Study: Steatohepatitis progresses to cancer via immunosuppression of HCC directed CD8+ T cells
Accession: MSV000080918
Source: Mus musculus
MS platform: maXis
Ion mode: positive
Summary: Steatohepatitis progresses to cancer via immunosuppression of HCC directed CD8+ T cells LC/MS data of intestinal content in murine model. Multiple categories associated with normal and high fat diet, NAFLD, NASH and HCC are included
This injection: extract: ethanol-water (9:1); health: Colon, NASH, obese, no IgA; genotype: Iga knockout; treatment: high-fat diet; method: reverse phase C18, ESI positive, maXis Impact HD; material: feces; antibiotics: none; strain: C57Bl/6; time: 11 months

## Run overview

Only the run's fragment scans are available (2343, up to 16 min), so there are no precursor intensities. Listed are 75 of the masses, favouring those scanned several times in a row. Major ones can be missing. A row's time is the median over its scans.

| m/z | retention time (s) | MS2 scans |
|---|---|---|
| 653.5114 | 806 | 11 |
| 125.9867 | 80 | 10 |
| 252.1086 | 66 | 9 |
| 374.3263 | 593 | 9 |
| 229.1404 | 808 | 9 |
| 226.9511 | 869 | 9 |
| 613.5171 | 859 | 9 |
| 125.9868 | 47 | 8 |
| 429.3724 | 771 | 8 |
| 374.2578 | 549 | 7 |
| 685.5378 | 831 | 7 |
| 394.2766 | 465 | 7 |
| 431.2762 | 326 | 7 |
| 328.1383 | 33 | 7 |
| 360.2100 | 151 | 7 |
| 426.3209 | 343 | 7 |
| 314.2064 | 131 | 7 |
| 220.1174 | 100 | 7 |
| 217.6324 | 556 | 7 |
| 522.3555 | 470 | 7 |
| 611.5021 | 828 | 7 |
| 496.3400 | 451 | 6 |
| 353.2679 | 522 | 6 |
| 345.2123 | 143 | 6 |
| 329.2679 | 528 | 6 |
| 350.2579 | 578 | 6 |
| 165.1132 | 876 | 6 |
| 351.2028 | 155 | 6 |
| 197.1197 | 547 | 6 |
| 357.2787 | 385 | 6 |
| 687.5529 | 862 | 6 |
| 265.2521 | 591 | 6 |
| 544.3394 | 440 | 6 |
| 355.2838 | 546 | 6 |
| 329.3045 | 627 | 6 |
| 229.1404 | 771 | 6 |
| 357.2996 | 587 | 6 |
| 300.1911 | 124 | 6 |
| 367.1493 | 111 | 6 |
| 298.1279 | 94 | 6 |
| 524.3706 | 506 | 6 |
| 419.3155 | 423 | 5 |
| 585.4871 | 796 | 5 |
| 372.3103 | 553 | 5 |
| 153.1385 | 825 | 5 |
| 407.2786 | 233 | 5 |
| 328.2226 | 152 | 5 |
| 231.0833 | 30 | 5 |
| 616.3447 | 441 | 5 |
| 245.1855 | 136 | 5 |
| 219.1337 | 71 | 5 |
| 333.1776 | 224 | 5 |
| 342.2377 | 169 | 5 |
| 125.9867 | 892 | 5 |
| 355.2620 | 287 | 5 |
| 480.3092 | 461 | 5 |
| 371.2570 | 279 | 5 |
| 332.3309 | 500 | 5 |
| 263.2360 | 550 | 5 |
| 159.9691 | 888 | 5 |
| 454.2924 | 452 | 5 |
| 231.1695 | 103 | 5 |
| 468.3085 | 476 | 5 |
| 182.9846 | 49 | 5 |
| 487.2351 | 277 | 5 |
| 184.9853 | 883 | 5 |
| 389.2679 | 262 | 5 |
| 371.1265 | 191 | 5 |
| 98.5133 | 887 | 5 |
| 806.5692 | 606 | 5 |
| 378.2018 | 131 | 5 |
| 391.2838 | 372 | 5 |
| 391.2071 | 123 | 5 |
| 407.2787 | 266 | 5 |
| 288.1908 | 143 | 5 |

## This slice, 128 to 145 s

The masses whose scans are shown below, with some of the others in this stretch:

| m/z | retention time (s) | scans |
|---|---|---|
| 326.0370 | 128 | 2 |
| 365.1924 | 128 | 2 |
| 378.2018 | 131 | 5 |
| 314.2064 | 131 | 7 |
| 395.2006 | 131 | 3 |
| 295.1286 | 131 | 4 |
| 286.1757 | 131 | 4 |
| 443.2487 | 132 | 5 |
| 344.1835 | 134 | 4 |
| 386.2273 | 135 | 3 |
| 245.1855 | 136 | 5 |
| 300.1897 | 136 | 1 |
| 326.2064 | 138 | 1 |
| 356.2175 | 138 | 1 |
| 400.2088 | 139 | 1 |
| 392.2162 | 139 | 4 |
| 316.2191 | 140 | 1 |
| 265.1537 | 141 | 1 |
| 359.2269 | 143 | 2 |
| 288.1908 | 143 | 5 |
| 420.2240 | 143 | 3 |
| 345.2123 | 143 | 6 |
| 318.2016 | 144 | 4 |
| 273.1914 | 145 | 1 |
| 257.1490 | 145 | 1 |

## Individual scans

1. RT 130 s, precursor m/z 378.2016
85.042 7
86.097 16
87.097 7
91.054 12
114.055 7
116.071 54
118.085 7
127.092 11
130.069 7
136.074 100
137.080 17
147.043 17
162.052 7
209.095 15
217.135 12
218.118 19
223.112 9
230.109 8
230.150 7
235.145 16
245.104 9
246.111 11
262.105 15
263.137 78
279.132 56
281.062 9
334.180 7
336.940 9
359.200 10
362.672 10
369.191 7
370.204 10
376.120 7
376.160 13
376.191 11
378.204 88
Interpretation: Ion formula probably C19H28N3O5+. This scan alone may not settle the call.

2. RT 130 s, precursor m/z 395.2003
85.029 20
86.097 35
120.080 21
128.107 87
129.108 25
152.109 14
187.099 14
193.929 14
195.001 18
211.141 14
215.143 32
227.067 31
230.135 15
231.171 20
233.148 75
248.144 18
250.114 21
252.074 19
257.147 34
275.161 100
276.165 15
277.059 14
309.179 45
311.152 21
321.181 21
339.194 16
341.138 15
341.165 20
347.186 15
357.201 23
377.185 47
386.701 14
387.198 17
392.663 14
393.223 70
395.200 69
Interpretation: Neutral losses: C6H10O5 to 233.148. Small ions: 120.080 C8H10N+, 85.029 C4H5O2+.

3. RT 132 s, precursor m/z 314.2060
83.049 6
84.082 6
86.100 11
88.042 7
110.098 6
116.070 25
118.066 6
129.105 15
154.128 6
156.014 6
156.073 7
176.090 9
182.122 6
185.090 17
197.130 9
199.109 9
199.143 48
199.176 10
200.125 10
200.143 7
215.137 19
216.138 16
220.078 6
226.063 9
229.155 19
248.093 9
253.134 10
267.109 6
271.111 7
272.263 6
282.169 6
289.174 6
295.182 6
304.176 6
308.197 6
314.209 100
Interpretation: Ion formula probably C15H28N3O4+. This scan alone may not settle the call.

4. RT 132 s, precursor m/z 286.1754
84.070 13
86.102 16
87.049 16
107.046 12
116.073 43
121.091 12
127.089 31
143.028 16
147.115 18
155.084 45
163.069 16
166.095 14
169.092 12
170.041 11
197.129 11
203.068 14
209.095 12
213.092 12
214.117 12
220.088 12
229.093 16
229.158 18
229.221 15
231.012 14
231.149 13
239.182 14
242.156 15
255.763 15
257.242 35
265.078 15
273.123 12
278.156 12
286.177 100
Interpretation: Composition C13H24N3O4+; not identified further. This scan alone may not settle the call. Much of the strong signal is not assigned to this ion.

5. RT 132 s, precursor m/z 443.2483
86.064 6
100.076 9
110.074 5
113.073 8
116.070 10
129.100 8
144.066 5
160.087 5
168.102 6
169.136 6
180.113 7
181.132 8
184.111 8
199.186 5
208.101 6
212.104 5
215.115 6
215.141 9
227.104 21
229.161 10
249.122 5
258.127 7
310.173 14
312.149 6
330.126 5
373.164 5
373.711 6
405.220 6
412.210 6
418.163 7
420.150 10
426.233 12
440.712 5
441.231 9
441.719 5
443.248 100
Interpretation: Ion formula probably C20H35N4O7+. This scan alone may not settle the call.

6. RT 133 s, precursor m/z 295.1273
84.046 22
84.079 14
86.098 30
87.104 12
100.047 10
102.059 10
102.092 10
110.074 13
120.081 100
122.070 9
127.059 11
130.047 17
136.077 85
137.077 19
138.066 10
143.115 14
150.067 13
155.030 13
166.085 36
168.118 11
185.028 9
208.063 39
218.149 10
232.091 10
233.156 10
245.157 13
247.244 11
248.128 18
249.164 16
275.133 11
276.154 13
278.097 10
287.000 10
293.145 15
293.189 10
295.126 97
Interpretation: Neutral losses: C5H7NO3 to 166.085. Small ions: 138.066 C6H8N3O+, 120.081 C8H10N+.

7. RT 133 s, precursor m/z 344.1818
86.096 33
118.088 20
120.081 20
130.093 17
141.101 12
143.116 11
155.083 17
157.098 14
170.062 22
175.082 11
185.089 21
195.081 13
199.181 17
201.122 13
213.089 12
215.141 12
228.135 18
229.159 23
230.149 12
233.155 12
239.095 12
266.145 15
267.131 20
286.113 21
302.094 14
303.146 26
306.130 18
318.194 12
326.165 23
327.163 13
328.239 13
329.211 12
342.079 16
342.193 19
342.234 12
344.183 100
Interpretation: Ion formula probably C15H26N3O6+. This scan alone may not settle the call.

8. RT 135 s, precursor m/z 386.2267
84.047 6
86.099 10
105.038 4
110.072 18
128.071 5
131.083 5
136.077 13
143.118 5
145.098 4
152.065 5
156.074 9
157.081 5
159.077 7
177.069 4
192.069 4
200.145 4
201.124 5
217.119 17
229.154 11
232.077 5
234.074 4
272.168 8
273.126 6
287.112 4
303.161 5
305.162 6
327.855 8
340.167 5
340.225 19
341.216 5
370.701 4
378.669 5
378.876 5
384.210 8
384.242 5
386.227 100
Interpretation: Ion formula probably C18H32N3O6+. This scan alone may not settle the call.

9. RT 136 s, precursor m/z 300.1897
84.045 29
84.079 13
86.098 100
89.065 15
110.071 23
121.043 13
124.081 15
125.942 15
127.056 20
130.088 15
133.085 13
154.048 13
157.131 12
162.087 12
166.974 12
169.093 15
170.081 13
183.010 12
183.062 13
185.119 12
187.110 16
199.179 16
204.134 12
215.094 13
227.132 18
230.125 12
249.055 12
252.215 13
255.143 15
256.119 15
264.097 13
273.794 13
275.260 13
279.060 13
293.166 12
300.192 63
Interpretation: Ion formula probably C14H26N3O4+. This scan alone may not settle the call. Much of the strong signal is not assigned to this ion.

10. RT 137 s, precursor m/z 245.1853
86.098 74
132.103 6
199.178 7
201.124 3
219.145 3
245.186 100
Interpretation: Composition C12H25N2O3+; not identified further. This scan alone may not settle the call.

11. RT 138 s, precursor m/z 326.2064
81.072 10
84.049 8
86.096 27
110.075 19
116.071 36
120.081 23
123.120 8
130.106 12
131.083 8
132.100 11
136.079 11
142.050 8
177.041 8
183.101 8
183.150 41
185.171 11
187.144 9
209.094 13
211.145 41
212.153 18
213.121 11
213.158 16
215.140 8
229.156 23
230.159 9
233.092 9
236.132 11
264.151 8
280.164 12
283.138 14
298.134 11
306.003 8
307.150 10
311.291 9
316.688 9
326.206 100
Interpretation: Composition C16H28N3O4+; not identified further. This scan alone may not settle the call.

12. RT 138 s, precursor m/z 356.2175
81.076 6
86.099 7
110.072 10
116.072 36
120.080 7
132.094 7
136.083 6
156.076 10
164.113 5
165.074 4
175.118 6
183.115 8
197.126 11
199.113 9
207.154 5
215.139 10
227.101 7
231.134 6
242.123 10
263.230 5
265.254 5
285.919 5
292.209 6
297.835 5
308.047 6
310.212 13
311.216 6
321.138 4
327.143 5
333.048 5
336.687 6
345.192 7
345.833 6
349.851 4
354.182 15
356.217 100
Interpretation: Ion formula probably C17H30N3O5+. This scan alone may not settle the call.

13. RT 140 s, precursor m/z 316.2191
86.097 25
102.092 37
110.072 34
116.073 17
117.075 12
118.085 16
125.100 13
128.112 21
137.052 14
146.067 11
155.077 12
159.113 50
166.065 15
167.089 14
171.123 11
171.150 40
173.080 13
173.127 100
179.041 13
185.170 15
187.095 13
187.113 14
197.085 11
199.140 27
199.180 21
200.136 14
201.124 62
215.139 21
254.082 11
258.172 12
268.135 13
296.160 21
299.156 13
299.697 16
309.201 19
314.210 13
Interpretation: Small ions: 86.097 C5H12N+.

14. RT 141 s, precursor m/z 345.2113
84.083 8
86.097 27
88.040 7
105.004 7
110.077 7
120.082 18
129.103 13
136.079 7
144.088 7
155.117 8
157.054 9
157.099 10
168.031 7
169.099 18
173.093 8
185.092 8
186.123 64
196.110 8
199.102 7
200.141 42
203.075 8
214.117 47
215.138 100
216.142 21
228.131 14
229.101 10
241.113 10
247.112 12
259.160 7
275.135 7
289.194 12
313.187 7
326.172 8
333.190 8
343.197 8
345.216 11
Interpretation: Ion formula probably C15H29N4O5+. This scan alone may not settle the call.

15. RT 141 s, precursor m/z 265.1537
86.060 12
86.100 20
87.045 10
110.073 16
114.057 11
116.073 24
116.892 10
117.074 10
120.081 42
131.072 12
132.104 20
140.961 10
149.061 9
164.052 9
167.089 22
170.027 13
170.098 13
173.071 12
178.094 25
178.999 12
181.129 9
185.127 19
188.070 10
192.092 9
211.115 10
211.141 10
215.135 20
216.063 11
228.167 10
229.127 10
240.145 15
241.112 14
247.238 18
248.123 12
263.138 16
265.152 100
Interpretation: Small ions: 120.081 C8H10N+, 86.060 C4H8NO+.

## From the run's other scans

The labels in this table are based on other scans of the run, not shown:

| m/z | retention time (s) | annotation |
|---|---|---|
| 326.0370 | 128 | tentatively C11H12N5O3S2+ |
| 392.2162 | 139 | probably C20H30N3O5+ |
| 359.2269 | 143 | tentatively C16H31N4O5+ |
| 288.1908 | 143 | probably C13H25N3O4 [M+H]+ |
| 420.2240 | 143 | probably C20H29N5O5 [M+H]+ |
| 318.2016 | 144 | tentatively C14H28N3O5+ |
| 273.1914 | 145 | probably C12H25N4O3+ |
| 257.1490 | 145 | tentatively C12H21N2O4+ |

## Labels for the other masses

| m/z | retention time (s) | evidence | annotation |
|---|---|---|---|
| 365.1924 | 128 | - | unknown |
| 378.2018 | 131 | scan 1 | tentatively C19H28N3O5+ |
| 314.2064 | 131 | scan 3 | tentatively C15H28N3O4+ |
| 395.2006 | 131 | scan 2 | unknown |
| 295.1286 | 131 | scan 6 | unknown |
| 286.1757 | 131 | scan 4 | probably C13H24N3O4+ (the spectrum may be mixed) |
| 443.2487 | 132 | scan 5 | tentatively C20H35N4O7+ |
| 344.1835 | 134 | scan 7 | tentatively C15H26N3O6+ |
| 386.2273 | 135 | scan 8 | tentatively C18H32N3O6+ |
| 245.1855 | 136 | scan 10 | probably C12H25N2O3+ |
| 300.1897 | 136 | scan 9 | tentatively C14H26N3O4+ (the spectrum may be mixed) |
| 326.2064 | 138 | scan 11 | probably C16H28N3O4+ |
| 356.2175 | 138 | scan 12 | tentatively C17H30N3O5+ |
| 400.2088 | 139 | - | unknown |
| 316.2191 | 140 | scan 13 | unknown |
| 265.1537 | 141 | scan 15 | unknown |
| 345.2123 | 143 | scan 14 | tentatively C15H29N4O5+ |